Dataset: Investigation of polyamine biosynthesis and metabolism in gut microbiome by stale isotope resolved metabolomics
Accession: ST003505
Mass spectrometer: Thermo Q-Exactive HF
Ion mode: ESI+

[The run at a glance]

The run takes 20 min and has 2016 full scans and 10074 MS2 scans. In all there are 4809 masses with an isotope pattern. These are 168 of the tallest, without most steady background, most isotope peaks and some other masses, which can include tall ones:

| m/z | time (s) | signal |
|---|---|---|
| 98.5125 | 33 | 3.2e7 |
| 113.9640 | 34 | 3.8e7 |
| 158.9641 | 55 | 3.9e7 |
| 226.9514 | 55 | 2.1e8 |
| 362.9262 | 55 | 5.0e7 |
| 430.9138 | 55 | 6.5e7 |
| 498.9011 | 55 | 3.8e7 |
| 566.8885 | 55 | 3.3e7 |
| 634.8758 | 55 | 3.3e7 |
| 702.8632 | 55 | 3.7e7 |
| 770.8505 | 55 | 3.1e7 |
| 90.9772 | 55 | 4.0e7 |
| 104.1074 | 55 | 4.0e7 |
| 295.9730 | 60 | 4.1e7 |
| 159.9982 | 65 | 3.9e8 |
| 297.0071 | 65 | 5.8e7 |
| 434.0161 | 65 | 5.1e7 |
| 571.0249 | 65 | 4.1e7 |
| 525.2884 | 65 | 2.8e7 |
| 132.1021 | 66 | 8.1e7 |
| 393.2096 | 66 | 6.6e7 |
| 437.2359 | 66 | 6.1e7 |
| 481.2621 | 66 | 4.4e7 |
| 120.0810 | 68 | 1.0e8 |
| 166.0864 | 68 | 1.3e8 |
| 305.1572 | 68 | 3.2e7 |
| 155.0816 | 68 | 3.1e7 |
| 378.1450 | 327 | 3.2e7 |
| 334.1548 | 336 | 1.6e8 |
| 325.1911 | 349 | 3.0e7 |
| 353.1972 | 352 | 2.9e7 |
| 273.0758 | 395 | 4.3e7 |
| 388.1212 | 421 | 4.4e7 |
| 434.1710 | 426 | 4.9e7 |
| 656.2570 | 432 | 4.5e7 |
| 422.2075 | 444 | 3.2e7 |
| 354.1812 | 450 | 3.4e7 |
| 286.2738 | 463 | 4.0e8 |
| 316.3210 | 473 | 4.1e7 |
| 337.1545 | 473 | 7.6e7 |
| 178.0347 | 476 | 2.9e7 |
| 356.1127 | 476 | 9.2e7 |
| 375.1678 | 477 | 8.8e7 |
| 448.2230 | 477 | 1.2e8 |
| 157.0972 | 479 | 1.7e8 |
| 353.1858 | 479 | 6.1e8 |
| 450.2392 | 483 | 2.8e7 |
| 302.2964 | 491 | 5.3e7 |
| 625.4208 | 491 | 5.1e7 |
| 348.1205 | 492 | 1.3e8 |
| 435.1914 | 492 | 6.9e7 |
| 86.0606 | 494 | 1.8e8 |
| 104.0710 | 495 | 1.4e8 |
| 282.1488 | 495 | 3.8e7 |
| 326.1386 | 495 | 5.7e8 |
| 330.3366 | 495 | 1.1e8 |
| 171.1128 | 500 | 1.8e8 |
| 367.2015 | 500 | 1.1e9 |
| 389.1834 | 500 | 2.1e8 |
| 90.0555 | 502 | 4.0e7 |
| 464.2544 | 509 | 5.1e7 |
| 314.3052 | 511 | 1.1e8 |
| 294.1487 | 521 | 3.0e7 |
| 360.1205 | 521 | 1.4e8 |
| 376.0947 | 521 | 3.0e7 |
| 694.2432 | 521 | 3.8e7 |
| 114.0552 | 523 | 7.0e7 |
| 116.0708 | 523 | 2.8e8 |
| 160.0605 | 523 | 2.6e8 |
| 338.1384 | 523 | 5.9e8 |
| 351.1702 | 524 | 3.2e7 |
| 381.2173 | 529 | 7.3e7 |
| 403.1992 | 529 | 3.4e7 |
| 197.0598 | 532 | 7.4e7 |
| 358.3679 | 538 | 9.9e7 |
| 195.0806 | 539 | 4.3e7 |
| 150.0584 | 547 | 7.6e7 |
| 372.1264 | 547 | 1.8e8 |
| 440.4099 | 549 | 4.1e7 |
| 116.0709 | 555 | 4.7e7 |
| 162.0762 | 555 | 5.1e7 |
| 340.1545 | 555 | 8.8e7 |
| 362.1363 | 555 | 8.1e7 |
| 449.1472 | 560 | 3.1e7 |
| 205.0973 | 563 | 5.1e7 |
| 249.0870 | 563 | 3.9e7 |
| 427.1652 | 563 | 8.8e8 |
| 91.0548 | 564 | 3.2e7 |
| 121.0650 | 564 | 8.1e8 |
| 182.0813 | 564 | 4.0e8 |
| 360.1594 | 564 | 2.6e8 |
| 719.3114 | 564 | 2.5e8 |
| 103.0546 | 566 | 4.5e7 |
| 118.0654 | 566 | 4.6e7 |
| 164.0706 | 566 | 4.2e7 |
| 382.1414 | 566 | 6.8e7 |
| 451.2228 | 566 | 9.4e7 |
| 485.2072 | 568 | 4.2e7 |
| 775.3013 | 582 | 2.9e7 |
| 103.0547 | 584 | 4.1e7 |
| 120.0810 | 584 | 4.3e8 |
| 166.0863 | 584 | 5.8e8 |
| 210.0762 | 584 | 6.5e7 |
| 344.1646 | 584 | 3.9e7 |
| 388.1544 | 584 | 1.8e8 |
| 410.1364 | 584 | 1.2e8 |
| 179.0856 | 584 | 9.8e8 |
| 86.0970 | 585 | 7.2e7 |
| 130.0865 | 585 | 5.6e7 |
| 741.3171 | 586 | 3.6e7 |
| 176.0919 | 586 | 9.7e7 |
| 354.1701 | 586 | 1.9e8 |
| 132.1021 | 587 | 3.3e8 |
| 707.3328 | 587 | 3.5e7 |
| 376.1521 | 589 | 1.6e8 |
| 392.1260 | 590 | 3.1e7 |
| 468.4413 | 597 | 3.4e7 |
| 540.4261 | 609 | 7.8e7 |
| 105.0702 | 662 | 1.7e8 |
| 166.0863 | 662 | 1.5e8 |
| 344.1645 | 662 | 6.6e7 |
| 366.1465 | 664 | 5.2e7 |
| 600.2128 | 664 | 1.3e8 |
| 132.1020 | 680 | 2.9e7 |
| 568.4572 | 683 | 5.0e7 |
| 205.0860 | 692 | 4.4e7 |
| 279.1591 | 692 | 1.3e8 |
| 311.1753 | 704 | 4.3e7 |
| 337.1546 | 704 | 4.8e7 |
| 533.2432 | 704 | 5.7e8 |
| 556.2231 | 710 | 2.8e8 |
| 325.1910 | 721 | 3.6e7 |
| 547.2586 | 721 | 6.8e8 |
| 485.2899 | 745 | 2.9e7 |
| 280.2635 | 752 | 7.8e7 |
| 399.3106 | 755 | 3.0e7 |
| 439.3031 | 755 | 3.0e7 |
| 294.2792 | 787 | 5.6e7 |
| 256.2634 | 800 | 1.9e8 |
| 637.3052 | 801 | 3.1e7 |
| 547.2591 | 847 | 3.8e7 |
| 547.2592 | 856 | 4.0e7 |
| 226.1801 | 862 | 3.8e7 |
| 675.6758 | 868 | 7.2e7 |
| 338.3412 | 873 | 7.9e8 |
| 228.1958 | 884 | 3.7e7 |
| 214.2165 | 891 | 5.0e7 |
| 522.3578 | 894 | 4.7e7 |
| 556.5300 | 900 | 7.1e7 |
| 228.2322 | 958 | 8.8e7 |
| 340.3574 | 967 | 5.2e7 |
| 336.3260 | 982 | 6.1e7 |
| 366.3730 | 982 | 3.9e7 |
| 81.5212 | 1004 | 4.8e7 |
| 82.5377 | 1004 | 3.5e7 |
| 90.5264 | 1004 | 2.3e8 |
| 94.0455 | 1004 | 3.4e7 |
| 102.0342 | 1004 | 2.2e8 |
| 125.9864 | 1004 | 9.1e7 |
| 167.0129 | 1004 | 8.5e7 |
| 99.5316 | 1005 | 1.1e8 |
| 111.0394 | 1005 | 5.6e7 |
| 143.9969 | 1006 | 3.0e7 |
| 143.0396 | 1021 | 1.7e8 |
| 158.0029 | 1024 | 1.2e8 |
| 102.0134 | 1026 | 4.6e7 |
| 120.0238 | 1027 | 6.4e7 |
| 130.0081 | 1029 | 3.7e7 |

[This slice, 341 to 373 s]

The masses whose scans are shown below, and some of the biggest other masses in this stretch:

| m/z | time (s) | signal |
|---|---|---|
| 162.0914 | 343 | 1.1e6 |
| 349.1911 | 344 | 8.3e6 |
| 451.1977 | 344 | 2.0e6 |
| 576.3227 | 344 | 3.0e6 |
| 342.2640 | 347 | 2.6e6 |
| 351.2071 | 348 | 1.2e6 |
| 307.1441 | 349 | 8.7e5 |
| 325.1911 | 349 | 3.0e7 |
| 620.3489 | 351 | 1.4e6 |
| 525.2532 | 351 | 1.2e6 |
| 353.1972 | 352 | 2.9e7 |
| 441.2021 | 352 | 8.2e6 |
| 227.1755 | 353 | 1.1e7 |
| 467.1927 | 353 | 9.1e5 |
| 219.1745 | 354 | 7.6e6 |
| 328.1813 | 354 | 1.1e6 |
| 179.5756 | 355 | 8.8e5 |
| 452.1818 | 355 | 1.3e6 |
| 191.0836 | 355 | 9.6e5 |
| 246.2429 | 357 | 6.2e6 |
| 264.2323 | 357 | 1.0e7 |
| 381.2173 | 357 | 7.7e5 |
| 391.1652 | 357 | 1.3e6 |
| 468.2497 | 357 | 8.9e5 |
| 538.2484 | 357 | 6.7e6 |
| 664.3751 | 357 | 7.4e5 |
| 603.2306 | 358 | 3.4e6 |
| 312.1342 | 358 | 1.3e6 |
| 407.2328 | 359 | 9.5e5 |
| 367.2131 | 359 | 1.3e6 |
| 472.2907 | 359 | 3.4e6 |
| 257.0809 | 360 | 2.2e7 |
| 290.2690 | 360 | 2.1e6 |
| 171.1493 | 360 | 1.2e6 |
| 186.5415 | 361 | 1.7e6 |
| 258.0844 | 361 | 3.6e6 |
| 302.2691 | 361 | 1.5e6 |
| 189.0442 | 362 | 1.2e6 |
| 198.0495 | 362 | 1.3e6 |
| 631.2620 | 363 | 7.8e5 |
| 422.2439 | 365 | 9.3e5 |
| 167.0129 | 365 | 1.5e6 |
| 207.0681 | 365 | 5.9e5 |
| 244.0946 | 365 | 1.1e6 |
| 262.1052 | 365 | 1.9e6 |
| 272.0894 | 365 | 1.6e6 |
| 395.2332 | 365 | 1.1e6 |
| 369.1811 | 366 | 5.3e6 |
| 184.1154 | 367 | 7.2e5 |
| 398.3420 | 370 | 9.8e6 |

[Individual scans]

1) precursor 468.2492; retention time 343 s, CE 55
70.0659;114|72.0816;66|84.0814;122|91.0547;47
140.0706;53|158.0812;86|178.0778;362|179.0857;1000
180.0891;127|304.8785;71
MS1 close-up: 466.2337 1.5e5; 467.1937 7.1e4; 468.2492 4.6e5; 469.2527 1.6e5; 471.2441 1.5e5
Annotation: Ion C26H34N3O5+, likely [M+H]+ of C26H33N3O5; structure open. Estimated probability 0.87.
Peaks: 70.0659 C4H8N+; 72.0816 C4H10N+; 84.0814 C5H10N+; 91.0547 C7H7+; 140.0706 C7H10NO2+; 158.0812 C7H12NO3+; 178.0778 C14H10+•; 179.0857 C14H11+

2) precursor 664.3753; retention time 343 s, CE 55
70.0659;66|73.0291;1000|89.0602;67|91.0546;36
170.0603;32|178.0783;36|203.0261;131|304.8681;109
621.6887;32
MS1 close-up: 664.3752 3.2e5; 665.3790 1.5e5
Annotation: Ion C28H58NO16+, likely [M+NH4]+ of C28H54O16; structure open. Estimated probability 0.77. Likely class: Carboxylic acids and derivatives. This scan alone may not settle the call.
Possible structures for C28H54O16 [M+NH4]+ (probability): O=C(O)CCOCCOCCOCCOCCOCCOCCOCCOCCOCCOCCOCCOCCC(=O)O (20%); O=COCCOCCOCCOCCOCCOCCOCCOCCOCCOCCOCCOCCOCCOC=O (in silico) (4%); other (76%)
Peaks: 73.0291 C3H5O2+; 89.0602 C4H9O2+

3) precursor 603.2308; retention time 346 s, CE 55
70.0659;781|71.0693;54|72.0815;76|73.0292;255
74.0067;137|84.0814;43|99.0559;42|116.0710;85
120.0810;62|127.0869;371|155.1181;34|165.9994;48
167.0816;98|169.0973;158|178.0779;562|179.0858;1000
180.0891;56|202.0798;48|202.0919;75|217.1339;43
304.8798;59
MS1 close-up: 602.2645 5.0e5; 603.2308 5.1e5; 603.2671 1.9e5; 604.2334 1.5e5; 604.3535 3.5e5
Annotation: By mass alone: 127.0869 C6H11N2O+, 120.0810 C8H10N+, 116.0710 C5H10NO2+, 73.0292 C3H5O2+, 72.0815 C4H10N+, 70.0659 C4H8N+. Possible markers: 70.0659 (proline immonium).

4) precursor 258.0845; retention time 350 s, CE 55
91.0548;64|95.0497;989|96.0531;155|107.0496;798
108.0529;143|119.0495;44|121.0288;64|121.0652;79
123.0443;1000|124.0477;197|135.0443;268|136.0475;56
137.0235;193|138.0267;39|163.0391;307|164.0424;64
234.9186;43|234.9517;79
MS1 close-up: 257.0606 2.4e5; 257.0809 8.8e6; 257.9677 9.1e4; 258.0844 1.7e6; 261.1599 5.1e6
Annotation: Likely Dihydrodaidzein, O=C1c2ccc(O)cc2OCC1c1ccc(O)cc1 (C15H12O4, [M+H]+). Estimated probability 0.72. Likely class: Isoflavonoids. The selected precursor is its M+1 isotope peak.

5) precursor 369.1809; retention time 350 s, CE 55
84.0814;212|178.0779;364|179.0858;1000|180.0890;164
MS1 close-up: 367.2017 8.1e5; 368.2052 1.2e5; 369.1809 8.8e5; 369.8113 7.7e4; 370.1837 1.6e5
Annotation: Ion C21H25N2O4+, likely [M+H]+ of C21H24N2O4; structure open. Estimated probability 0.72. Likely class: Fluorenes.
Peaks: 84.0814 C5H10N+; 178.0779 C14H10+•; 179.0858 C14H11+

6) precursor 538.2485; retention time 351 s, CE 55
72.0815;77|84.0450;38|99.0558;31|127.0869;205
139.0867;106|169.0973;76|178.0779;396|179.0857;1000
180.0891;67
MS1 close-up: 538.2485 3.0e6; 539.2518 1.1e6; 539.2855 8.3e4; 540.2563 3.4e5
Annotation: Ranked ion formulas (unconfirmed): C28H36N5O4S+ 0.09. By mass alone: 139.0867 C7H11N2O+, 127.0869 C6H11N2O+, 72.0815 C4H10N+.

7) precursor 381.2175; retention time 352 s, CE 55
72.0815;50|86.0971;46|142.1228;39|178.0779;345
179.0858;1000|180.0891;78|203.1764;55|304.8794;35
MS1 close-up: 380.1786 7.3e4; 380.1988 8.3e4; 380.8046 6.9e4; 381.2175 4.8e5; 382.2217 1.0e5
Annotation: Ion C23H29N2O3+, likely [M+H]+ of C23H28N2O3; structure open. Estimated probability 0.91. Likely class: Fluorenes.
Possible structures for C23H28N2O3 [M+H]+ (probability): CCC(=O)NCCCCCNC(=O)OCC1c2ccccc2-c2ccccc21 (in silico) (21%); other (79%)
Peaks: 72.0815 C4H10N+; 86.0971 C5H12N+; 178.0779 C14H10+•; 179.0858 C14H11+

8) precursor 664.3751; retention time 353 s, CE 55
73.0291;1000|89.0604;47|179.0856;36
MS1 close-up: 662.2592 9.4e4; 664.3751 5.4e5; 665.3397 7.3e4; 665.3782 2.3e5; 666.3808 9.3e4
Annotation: Ion C28H58NO16+, likely [M+NH4]+ of C28H54O16; structure open. Estimated probability 0.81. Likely class: Carboxylic acids and derivatives.
Possible structures for C28H54O16 [M+NH4]+ (probability): O=C(O)CCOCCOCCOCCOCCOCCOCCOCCOCCOCCOCCOCCOCCC(=O)O (28%); O=COCCOCCOCCOCCOCCOCCOCCOCCOCCOCCOCCOCCOCCOC=O (in silico) (6%); other (66%)
Peaks: 73.0291 C3H5O2+; 89.0604 C4H9O2+

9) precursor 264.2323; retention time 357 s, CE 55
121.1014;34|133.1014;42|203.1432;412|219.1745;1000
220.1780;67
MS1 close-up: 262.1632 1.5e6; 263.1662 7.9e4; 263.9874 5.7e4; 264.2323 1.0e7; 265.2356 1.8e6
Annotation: The ion is C17H30NO+. Estimated probability 1.00. Likely class: Benzene and substituted derivatives.
Peaks: 133.1014 C10H13+; 219.1745 C15H23O+ (loss of C2H7N)

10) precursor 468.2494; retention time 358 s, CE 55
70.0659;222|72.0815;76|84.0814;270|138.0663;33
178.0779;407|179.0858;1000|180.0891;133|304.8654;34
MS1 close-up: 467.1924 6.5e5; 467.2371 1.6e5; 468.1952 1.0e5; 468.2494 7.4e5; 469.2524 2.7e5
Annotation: Ion C26H34N3O5+, likely [M+H]+ of C26H33N3O5; structure open. Estimated probability 0.90.
Peaks: 70.0659 C4H8N+; 72.0815 C4H10N+; 84.0814 C5H10N+; 178.0779 C14H10+•; 179.0858 C14H11+

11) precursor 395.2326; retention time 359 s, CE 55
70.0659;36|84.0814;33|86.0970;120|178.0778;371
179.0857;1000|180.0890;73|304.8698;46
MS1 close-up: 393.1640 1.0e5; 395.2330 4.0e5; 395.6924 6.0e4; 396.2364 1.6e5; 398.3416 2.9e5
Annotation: The ion is C24H31N2O3+. Estimated probability 0.94. Likely class: Fluorenes.
Peaks: 86.0970 C5H12N+; 178.0778 C14H10+•; 179.0857 C14H11+

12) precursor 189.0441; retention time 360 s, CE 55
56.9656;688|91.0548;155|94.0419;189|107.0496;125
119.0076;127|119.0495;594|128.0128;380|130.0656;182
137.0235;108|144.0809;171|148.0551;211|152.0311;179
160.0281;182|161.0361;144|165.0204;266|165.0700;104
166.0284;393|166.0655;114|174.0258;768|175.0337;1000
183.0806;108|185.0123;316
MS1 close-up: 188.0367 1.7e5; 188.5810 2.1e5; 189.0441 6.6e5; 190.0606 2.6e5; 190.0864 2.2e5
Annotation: By mass alone: 107.0496 C7H7O+.

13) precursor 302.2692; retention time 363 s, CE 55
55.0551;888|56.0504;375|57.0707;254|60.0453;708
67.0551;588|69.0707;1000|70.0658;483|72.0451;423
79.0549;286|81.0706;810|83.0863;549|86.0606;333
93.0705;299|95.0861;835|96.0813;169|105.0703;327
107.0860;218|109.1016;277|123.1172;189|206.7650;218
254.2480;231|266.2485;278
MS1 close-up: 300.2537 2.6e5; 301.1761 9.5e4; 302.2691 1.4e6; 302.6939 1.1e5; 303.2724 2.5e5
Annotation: Ion C17H36NO3+, likely [M+H]+ of C17H35NO3; structure open. Estimated probability 0.93.
Peaks: 55.0551 C4H7+; 56.0504 C3H6N+; 57.0707 C4H9+; 60.0453 C2H6NO+; 67.0551 C5H7+; 69.0707 C5H9+; 70.0658 C4H8N+; 72.0451 C3H6NO+; 79.0549 C6H7+; 81.0706 C6H9+; 83.0863 C6H11+; 86.0606 C4H8NO+; 93.0705 C7H9+; 95.0861 C7H11+; 96.0813 C6H10N+; 105.0703 C8H9+; 107.0860 C8H11+; 109.1016 C8H13+; 123.1172 C9H15+; 266.2485 C17H32NO+ (loss of 2 H2O)

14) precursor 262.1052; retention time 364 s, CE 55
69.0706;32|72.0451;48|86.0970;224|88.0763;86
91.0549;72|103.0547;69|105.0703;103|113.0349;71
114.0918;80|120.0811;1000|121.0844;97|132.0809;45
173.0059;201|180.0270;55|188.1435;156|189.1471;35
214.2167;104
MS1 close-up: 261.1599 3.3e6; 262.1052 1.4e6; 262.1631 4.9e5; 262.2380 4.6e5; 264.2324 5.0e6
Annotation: Ion C12H17NNaO4+, likely [M+Na]+ of C12H17NO4; structure open. This ion alone may not settle the call. Estimated probability 0.91.
Peaks: 72.0451 C3H6NO+; 86.0970 C5H12N+; 88.0763 C4H10NO+; 91.0549 C7H7+; 103.0547 C8H7+; 105.0703 C8H9+; 114.0918 C6H12NO+; 120.0811 C8H10N+; 132.0809 C9H10N+; 180.0270 C6H7NNaO4+ (loss of C6H10)

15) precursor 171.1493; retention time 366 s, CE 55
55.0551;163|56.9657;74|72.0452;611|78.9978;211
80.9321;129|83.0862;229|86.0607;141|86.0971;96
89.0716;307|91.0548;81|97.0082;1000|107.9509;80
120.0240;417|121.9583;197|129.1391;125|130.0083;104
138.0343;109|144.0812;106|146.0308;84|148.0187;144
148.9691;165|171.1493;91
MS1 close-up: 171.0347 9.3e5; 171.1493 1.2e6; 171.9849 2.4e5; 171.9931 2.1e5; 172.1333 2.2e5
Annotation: Ion C9H19N2O+, likely [M+H]+ of C9H18N2O; structure open. Some main peaks are unassigned, so the spectrum may be mixed.

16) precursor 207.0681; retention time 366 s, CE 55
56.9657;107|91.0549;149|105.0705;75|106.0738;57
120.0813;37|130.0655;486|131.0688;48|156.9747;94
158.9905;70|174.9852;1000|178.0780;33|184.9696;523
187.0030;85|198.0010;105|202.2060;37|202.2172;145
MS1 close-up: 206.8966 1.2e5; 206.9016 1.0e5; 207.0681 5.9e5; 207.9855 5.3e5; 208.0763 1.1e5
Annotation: By mass alone: 130.0655 C9H8N+, 105.0705 C8H9+, 91.0549 C7H7+. Possible markers: 130.0655 (indole methylene).

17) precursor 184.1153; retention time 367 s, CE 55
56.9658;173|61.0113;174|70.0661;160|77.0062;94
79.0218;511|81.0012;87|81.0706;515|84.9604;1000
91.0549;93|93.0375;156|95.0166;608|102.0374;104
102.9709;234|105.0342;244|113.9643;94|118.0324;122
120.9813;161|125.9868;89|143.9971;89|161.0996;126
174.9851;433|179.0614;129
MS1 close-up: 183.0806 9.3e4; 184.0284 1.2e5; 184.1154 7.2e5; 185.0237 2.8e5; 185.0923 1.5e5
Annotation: By mass alone: 81.0706 C6H9+.

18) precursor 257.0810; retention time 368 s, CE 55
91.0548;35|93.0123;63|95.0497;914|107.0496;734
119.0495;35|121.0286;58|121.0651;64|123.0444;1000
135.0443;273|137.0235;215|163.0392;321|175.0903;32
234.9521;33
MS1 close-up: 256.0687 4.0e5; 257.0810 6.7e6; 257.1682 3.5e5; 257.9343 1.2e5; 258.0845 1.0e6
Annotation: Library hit: Dihydrodaidzein; C15H12O4; [M+H]+; O=C1c2ccc(O)cc2OCC1c1ccc(O)cc1.
Peaks: 91.0548 C7H7+ benzyl/tropylium; 95.0497 C6H7O+ (*c1ccc(O)cc1); 107.0496 C7H7O+; 119.0495 C8H7O+; 121.0286 C7H5O2+; 121.0651 C8H9O+; 123.0444 C7H7O2+; 135.0443 C8H7O2+; 137.0235 C7H5O3+; 163.0392 C9H7O3+ (*C1COc2cc(O)ccc2C1=O)

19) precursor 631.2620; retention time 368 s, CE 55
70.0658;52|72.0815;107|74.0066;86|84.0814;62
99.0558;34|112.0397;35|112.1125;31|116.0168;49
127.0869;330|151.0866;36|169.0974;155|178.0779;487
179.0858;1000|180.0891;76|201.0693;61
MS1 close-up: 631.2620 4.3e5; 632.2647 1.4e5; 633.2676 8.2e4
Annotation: By mass alone: 127.0869 C6H11N2O+, 84.0814 C5H10N+, 72.0815 C4H10N+, 70.0658 C4H8N+.

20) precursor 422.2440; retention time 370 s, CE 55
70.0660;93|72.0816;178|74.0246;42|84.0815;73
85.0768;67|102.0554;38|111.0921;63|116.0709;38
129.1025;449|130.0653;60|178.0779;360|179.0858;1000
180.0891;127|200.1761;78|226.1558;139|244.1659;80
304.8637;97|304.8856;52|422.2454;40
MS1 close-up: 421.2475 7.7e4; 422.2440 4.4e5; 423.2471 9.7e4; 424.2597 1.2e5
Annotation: Best ion formula, uncertain: C25H32N3O3+. This ion alone may not settle the call. Estimated probability 0.70.
Peaks: 70.0660 C4H8N+; 72.0816 C4H10N+; 74.0246 C2H4NO2+; 84.0815 C5H10N+; 85.0768 C4H9N2+; 111.0921 C6H11N2+; 129.1025 C6H13N2O+; 130.0653 C9H8N+; 178.0779 C14H10+•; 179.0858 C14H11+; 200.1761 C10H22N3O+; 226.1558 C11H20N3O2+; 244.1659 C11H22N3O3+; 422.2454 C25H32N3O3+ (precursor)

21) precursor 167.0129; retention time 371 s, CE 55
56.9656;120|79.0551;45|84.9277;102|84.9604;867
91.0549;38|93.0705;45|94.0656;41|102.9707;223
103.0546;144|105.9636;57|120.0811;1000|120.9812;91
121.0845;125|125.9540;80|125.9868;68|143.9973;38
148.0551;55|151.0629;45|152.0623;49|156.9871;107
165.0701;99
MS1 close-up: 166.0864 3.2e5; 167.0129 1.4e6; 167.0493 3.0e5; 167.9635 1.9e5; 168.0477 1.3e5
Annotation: No confident match or formula.

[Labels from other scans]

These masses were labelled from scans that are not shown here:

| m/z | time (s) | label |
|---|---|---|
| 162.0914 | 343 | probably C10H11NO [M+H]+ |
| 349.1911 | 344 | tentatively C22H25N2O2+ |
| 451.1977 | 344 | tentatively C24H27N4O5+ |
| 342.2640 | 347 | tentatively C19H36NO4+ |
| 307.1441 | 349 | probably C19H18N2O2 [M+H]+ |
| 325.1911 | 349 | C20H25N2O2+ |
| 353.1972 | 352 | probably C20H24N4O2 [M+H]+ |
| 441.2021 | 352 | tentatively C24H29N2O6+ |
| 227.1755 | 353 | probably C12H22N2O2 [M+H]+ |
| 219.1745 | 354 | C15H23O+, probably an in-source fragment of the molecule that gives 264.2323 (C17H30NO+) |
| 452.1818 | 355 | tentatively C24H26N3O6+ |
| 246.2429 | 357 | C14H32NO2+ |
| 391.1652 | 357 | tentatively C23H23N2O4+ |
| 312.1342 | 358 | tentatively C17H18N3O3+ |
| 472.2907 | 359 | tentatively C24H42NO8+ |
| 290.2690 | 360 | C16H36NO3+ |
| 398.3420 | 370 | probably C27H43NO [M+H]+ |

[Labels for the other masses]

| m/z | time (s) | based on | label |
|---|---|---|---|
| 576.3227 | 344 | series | probably an ethoxylated polymer, one of a series 44.026 Da apart in neutral mass |
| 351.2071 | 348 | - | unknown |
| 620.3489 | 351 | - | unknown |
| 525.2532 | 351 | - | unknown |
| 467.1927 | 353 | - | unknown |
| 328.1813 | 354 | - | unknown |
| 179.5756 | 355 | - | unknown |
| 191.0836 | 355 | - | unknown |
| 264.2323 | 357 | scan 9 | C17H30NO+ |
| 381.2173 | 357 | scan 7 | probably C23H28N2O3 [M+H]+ |
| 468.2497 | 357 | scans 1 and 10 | probably C26H33N3O5 [M+H]+ |
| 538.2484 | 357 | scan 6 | unknown |
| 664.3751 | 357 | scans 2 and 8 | probably C28H54O16 [M+NH4]+ |
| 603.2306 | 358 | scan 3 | unknown |
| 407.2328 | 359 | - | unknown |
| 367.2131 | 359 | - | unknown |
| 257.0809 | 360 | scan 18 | putatively Dihydrodaidzein, C15H12O4 [M+H]+ |
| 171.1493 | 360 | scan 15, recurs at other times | probably C9H18N2O [M+H]+ (the spectrum may be mixed) (perhaps background, or a peak's tail) |
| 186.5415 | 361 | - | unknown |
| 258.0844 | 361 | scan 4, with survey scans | probably an isotope peak of 257.0809 |
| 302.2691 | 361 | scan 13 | probably C17H35NO3 [M+H]+ |
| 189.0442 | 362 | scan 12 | unknown |
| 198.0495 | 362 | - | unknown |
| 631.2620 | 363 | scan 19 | unknown |
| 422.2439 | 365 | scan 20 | tentatively C25H32N3O3+ |
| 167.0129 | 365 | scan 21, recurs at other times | unknown (perhaps background, or a peak's tail) |
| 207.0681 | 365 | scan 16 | unknown |
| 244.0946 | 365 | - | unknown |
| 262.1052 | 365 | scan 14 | probably C12H17NO4 [M+Na]+ |
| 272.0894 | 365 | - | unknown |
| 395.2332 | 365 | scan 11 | C24H31N2O3+ |
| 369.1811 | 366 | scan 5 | probably C21H24N2O4 [M+H]+ |
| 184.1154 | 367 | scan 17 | unknown |